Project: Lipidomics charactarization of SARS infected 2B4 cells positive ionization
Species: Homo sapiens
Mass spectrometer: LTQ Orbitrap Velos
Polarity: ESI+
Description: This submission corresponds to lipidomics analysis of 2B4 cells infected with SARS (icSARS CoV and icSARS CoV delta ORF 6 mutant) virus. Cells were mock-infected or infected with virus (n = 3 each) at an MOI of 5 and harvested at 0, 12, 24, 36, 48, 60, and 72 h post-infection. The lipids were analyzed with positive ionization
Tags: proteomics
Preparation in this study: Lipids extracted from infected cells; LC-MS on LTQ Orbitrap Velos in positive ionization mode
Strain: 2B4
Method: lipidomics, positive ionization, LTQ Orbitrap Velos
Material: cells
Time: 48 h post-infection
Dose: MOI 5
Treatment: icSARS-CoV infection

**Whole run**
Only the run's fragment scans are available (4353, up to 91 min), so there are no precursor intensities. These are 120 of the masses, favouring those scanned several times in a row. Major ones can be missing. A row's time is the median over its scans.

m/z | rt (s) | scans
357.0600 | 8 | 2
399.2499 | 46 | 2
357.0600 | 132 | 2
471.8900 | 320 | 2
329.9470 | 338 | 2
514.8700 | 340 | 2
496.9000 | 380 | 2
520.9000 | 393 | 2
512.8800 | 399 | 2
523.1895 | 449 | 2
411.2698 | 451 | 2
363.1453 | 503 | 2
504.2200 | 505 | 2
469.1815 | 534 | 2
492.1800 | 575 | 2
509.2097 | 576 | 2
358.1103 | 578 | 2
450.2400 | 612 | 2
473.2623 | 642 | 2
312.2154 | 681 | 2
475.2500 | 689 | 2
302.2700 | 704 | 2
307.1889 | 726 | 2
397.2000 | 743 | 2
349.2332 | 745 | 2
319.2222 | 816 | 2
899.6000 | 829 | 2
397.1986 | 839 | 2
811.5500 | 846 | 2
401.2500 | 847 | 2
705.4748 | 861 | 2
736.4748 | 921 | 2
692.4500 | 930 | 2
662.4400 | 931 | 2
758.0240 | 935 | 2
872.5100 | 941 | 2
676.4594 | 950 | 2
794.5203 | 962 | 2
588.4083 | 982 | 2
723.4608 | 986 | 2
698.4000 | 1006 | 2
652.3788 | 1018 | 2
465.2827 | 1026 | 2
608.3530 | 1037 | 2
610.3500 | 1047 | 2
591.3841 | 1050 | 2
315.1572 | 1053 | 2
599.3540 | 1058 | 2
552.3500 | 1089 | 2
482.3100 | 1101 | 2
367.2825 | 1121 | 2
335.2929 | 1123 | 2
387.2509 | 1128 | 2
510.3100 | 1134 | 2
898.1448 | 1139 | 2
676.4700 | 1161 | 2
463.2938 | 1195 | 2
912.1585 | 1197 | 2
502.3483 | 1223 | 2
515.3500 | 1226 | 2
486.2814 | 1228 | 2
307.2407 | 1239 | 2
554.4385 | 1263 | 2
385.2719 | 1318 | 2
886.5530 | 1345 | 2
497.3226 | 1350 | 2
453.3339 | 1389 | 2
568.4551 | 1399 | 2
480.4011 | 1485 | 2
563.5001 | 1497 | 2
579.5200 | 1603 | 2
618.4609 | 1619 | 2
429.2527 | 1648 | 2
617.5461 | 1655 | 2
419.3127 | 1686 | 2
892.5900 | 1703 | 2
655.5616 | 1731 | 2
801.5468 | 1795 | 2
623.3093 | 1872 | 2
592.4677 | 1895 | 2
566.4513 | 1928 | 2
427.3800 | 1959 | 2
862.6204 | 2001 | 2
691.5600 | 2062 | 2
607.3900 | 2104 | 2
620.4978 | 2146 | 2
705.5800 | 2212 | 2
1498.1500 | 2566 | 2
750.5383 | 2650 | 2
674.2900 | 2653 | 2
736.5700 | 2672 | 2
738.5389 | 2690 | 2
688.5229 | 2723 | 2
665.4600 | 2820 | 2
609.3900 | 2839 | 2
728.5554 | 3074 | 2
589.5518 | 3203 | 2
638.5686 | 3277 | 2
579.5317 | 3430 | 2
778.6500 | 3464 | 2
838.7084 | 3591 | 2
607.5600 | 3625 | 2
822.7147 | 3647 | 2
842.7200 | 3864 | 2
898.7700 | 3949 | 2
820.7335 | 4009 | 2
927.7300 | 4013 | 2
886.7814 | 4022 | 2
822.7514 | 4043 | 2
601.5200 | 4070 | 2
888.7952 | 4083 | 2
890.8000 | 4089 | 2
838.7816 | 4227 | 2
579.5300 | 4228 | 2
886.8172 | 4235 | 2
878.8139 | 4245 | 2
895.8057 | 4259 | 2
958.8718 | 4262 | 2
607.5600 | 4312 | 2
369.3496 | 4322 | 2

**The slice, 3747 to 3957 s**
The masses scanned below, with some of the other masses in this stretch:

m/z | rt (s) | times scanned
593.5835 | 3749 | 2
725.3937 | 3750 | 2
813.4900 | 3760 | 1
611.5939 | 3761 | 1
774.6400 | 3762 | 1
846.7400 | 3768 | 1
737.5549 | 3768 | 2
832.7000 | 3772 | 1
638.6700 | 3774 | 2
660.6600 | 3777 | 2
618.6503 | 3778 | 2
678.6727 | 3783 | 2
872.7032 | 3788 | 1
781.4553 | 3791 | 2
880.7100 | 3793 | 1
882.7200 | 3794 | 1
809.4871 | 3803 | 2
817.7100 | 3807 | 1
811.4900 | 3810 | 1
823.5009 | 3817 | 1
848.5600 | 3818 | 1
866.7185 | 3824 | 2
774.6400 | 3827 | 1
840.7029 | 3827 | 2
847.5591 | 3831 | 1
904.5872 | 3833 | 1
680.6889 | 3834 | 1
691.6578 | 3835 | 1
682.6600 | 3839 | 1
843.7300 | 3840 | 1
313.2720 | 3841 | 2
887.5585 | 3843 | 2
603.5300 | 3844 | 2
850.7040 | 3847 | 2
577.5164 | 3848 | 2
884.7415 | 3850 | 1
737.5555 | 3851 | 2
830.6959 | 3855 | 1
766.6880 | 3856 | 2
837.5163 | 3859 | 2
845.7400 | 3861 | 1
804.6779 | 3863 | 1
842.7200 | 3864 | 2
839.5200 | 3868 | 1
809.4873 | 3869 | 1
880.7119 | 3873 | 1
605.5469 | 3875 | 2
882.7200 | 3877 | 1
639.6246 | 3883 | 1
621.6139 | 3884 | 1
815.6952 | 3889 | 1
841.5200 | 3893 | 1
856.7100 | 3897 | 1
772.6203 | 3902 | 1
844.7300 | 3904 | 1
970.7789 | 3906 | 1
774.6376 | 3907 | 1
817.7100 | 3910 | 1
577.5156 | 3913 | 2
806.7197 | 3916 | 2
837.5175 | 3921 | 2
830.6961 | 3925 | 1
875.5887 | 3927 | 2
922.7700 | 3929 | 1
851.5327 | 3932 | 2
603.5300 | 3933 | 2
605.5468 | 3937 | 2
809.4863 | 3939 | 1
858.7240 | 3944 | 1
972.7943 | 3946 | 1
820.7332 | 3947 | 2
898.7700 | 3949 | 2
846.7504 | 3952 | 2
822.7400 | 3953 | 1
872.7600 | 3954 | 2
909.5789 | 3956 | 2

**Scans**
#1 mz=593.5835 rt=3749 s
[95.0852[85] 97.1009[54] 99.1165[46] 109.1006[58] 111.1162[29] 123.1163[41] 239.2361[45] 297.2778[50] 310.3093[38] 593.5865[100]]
Formula candidates: C39H77O3+ 0.83. Top candidate: [M+H]+ of C39H76O3. If C39H77O3+: fragments: 297.2778 C19H37O2+, 239.2361 C16H31O+, 123.1163 C9H15+, 111.1162 C8H15+, 109.1006 C8H13+, 99.1165 C7H15+, 97.1009 C7H13+, 95.0852 C7H11+.

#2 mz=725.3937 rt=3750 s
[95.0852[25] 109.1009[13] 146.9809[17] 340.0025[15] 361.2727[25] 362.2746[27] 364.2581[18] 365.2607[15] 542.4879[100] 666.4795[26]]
Small ions: 109.1009 C8H13+, 95.0852 C7H11+.

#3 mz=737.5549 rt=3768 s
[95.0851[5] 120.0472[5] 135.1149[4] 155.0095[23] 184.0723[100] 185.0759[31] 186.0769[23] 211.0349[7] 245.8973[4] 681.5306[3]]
Likely the lipid SM 37:5;O2 (C42H77N2O6P, [M+H]+). (p = 0.76).
Peak assignments:
  m/z 184.0723 C5H15NO4P+
  m/z 155.0095 C3H8O5P+
  m/z 95.0851 C7H11+

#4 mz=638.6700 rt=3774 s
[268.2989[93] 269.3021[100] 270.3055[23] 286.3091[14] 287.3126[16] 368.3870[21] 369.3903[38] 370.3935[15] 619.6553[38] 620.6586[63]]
Reads as inorganic or metal-containing ion. This scan alone may not settle the call. (p = 0.78)

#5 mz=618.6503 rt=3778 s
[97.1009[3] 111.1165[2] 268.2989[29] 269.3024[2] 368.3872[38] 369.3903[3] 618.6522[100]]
C42H84NO+; most likely C42H83NO as [M+H]+. No structure assigned. (p = 0.72).
Peak assignments:
  m/z 618.6522 precursor
  m/z 368.3872 C24H50NO+
  m/z 268.2989 C18H38N+
  m/z 111.1165 C8H15+
  m/z 97.1009 C7H13+
Structure candidates for C42H83NO [M+H]+, most likely first:
  N-[(Z)-octadec-9-enyl]tetracosanamide, CCCCCCCCC=CCCCCCCCCNC(=O)CCCCCCCCCCCCCCCCCCCCCCC: 0.50
  not listed: 0.50

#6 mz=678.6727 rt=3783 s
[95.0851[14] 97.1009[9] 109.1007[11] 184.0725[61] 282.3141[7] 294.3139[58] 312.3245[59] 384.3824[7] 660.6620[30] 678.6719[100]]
Mass differences fit H2O to 660.6620. Small ions: 109.1007 C8H13+, 97.1009 C7H13+, 95.0851 C7H11+.

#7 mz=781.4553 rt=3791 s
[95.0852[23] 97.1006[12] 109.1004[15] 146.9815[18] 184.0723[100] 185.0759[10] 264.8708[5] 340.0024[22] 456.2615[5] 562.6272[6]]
Small ions: 109.1004 C8H13+, 97.1006 C7H13+, 95.0852 C7H11+.

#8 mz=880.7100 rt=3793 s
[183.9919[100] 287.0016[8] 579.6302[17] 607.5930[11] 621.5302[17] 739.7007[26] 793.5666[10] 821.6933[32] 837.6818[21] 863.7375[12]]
Best ion formula, uncertain: C52H99NO7P+. (p = 0.53). Likely class: Glycerophospholipids.
Peak assignments:
  m/z 183.9919 C7H5O4P+•

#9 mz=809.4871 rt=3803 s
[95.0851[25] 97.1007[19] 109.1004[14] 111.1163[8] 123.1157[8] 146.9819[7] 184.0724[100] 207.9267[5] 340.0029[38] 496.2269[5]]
Small ions: 123.1157 C9H15+, 111.1163 C8H15+, 109.1004 C8H13+, 97.1007 C7H13+, 95.0851 C7H11+.

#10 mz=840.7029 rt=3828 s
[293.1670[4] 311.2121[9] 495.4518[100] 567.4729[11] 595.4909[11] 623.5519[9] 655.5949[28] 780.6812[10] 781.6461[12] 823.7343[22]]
Best ion formula, uncertain: C53H94NO6+.
Peak assignments:
  m/z 780.6812 C51H90NO4+ loss of C2H4O2
  m/z 595.4909 C36H67O6+
  m/z 567.4729 C38H63O3+
  m/z 495.4518 C35H59O+

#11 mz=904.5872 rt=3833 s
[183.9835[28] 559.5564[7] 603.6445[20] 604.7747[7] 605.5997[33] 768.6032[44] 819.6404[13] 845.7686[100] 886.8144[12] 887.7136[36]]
Best ion formula, uncertain: C47H87NO13P+. Some main peaks are unassigned, so the spectrum may be mixed.

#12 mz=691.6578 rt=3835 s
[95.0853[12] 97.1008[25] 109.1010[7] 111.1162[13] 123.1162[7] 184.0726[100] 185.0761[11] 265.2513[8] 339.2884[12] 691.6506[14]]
Small ions: 123.1162 C9H15+, 111.1162 C8H15+, 109.1010 C8H13+, 97.1008 C7H13+, 95.0853 C7H11+.

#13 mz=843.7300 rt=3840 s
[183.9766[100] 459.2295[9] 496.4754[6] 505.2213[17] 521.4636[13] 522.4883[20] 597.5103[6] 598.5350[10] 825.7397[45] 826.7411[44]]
Best ion formula, uncertain: C49H100N2O6P+. This scan alone may not settle the call.

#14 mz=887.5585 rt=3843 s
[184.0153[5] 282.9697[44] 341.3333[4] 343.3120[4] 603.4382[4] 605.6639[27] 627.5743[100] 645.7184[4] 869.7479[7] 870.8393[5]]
Ion formula C45H85NaO13P+; adduct and structure open. This scan alone may not settle the call.

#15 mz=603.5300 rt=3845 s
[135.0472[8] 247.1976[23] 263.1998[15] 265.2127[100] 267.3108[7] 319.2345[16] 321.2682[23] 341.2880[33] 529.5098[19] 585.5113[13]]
Best ion formula, uncertain: C39H71O4+. This scan alone may not settle the call. Some main peaks are unassigned, so the spectrum may be mixed.

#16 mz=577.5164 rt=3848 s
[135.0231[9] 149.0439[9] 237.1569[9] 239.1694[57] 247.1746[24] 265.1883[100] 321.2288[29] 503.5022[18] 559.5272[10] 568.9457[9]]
Ion formula C37H69O4+; adduct and structure open. This scan alone may not settle the call. Some main peaks are unassigned, so the spectrum may be mixed.

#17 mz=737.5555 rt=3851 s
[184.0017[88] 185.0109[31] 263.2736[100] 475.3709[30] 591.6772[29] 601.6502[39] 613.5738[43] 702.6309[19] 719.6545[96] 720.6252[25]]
Best ion formula, uncertain: C42H78N2O6P+. This scan alone may not settle the call.

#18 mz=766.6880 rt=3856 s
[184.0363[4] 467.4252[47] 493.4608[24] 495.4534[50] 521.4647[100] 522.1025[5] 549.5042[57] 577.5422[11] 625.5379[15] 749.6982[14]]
Ion formula C47H92NO6+; adduct and structure open. This scan alone may not settle the call.

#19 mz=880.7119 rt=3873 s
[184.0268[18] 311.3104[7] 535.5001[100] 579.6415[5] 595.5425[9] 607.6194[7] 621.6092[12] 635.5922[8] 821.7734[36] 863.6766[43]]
Best ion formula, uncertain: C52H99NO7P+. This scan alone may not settle the call. (p = 0.78).
Peak assignments:
  m/z 635.5922 C41H79O4+
  m/z 595.5425 C41H71O2+
  m/z 579.6415 C40H83O+
  m/z 184.0268 C8H9O3P+•

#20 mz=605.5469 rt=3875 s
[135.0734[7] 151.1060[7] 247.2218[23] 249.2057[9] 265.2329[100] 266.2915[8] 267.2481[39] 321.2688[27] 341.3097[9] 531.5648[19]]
Best ion formula, uncertain: C39H73O4+.

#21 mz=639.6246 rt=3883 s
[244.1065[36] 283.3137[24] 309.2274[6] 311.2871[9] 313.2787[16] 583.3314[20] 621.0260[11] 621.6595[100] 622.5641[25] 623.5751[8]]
Best ion formula, uncertain: C41H83O4+. This scan alone may not settle the call. Some main peaks are unassigned, so the spectrum may be mixed.

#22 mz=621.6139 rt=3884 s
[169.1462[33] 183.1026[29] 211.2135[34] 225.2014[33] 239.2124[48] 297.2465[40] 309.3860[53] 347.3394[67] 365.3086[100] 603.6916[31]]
Best ion formula, uncertain: C41H81O3+. This scan alone may not settle the call. Some main peaks are unassigned, so the spectrum may be mixed.

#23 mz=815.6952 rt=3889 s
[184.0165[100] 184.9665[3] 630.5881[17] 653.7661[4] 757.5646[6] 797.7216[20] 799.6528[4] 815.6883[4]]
Best ion formula, uncertain: C47H96N2O6P+. This scan alone may not settle the call.

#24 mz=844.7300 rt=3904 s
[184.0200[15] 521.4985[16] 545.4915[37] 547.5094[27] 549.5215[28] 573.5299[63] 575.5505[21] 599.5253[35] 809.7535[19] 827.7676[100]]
Best ion formula, uncertain: C53H98NO6+. This scan alone may not settle the call.

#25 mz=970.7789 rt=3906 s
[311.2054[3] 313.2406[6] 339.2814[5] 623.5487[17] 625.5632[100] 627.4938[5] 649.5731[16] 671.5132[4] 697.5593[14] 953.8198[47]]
Best ion formula, uncertain: C63H104NO6+. This scan alone may not settle the call. (p = 0.84).
Peak assignments:
  m/z 697.5593 C44H75NO5+•
  m/z 649.5731 C41H77O5+
  m/z 627.4938 C40H67O5+

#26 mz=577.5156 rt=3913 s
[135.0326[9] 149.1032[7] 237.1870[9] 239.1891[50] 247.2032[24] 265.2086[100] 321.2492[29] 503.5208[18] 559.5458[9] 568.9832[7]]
Best ion formula, uncertain: C37H69O4+. This scan alone may not settle the call.

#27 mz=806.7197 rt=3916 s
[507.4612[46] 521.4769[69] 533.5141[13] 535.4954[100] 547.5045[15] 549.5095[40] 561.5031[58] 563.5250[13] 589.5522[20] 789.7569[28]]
Best ion formula, uncertain: C50H96NO6+. (p = 0.74).
Peak assignments:
  m/z 589.5522 C39H73O3+
  m/z 547.5045 C36H67O3+

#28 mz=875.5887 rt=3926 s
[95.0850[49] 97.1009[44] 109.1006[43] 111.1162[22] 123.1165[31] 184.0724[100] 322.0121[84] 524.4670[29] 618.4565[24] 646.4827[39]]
Small ions: 123.1165 C9H15+, 111.1162 C8H15+, 109.1006 C8H13+, 97.1009 C7H13+, 95.0850 C7H11+.

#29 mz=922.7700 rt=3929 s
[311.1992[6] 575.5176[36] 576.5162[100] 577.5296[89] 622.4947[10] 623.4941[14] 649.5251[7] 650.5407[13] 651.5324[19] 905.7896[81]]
Best ion formula, uncertain: C59H102NO6+. What was isolated is the M+2 isotope of that ion. (p = 0.71)

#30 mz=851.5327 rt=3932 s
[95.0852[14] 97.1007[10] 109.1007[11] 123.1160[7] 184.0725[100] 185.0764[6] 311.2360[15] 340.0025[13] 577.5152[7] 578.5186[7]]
Small ions: 123.1160 C9H15+, 109.1007 C8H13+, 97.1007 C7H13+, 95.0852 C7H11+.

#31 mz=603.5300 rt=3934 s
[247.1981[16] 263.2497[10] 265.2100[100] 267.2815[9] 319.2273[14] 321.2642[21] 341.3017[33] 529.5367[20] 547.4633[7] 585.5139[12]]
Ion formula C39H71O4+; adduct and structure open. This scan alone may not settle the call.

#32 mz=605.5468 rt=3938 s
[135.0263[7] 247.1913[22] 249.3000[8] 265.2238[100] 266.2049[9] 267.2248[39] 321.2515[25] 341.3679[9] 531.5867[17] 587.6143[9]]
Best ion formula, uncertain: C39H73O4+. This scan alone may not settle the call.

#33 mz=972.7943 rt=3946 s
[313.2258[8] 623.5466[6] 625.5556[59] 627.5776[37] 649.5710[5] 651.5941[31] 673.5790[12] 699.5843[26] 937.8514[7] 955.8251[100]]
Best ion formula, uncertain: C63H106NO6+. (p = 0.80). Likely class: Glycerolipids.
Peak assignments:
  m/z 673.5790 C46H75NO2+•
  m/z 651.5941 C44H77NO2+•
  m/z 649.5710 C41H77O5+
  m/z 625.5556 C45H71N+•

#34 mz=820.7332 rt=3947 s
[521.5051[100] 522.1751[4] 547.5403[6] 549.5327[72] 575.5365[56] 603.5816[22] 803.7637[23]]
Ion formula C51H98NO6+; adduct and structure open. This scan alone may not settle the call.

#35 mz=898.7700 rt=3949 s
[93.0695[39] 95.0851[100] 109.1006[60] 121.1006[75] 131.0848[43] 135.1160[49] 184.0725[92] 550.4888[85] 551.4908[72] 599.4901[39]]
Small ions: 135.1160 C10H15+, 131.0848 C10H11+, 121.1006 C9H13+, 109.1006 C8H13+, 95.0851 C7H11+, 93.0695 C7H9+.

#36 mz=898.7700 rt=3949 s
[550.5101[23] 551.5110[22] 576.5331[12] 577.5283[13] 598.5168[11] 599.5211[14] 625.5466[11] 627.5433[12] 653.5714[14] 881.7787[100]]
Best ion formula, uncertain: C57H102NO6+. What was isolated is the M+2 isotope of that ion.

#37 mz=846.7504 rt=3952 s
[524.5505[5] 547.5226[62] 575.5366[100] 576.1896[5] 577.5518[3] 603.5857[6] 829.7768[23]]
Best ion formula, uncertain: C53H100NO6+.
Peak assignments:
  m/z 575.5366 C38H71O3+

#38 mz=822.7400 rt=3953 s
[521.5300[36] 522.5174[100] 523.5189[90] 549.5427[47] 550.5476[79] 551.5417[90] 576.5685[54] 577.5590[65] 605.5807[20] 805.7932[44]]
Best ion formula, uncertain: C51H98NO6+. What was isolated is the M+2 isotope of that ion.

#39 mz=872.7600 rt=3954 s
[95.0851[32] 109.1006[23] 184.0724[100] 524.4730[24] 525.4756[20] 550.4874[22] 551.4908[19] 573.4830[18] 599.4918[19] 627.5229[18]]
Small ions: 109.1006 C8H13+, 95.0851 C7H11+.

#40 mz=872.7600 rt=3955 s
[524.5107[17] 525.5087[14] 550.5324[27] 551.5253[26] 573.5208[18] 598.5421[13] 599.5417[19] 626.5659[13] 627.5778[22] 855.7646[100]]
Best ion formula, uncertain: C55H100NO6+. What was isolated is the M+2 isotope of that ion.

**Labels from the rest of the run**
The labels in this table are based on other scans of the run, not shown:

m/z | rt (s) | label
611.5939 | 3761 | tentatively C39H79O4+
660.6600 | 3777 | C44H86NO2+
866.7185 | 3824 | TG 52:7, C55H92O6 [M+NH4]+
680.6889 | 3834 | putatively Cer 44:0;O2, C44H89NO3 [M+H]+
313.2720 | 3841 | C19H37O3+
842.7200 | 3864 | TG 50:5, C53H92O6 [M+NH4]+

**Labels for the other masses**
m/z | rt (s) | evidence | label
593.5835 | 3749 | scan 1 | unknown
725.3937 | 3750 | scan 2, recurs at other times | unknown (perhaps background, or a peak's tail)
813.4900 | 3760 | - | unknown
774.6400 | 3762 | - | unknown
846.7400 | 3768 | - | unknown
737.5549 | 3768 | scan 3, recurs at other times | likely SM 37:5;O2, C42H77N2O6P [M+H]+ (perhaps background, or a peak's tail)
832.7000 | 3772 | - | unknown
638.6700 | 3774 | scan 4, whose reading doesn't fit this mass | unknown
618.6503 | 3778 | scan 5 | probably C42H83NO [M+H]+
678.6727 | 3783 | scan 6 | unknown
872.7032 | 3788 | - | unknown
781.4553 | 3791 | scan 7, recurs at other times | unknown (perhaps background, or a peak's tail)
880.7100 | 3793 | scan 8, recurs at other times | tentatively C52H99NO7P+ (perhaps background, or a peak's tail)
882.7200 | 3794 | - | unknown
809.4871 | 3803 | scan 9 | unknown
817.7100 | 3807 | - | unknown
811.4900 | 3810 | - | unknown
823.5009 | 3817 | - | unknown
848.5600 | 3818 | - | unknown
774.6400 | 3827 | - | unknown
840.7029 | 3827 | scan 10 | tentatively C53H94NO6+
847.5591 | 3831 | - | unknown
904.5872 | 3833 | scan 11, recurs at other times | tentatively C47H87NO13P+ (the spectrum may be mixed) (perhaps background, or a peak's tail)
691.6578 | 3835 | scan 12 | unknown
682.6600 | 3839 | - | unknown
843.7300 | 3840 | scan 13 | tentatively C49H100N2O6P+
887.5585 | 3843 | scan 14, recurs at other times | probably C45H85NaO13P+ (perhaps background, or a peak's tail)
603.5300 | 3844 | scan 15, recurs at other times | tentatively C39H71O4+ (the spectrum may be mixed) (perhaps background, or a peak's tail)
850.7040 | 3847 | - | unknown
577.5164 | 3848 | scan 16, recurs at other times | probably C37H69O4+ (the spectrum may be mixed) (perhaps background, or a peak's tail)
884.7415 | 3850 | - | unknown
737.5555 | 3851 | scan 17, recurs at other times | tentatively C42H78N2O6P+ (perhaps background, or a peak's tail)
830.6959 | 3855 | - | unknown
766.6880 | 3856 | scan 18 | probably C47H92NO6+
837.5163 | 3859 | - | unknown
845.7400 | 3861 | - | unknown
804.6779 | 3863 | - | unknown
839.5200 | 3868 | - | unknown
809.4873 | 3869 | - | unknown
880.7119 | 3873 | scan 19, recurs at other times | tentatively C52H99NO7P+ (perhaps background, or a peak's tail)
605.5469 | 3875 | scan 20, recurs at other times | tentatively C39H73O4+ (perhaps background, or a peak's tail)
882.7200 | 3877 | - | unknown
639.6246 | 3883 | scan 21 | tentatively C41H83O4+ (the spectrum may be mixed)
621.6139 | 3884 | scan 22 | tentatively C41H81O3+ (the spectrum may be mixed)
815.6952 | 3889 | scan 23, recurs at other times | tentatively C47H96N2O6P+ (perhaps background, or a peak's tail)
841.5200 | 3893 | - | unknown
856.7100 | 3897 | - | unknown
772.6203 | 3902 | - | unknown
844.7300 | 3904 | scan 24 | tentatively C53H98NO6+
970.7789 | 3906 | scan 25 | tentatively C63H104NO6+
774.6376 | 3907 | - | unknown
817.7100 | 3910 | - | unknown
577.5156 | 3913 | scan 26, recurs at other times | tentatively C37H69O4+ (perhaps background, or a peak's tail)
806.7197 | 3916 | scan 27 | tentatively C50H96NO6+
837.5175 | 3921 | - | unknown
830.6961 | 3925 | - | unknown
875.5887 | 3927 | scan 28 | unknown
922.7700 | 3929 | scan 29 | perhaps an isotope peak of C59H102NO6+
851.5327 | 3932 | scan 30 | unknown
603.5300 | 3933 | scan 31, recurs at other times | probably C39H71O4+ (perhaps background, or a peak's tail)
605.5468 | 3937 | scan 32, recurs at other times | tentatively C39H73O4+ (perhaps background, or a peak's tail)
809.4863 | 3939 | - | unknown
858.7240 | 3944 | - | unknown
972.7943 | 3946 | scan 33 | tentatively C63H106NO6+
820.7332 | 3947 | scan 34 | probably C51H98NO6+
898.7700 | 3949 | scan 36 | perhaps an isotope peak of C57H102NO6+
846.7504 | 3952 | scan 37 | tentatively C53H100NO6+
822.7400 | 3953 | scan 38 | perhaps an isotope peak of C51H98NO6+
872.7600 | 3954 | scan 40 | perhaps an isotope peak of C55H100NO6+
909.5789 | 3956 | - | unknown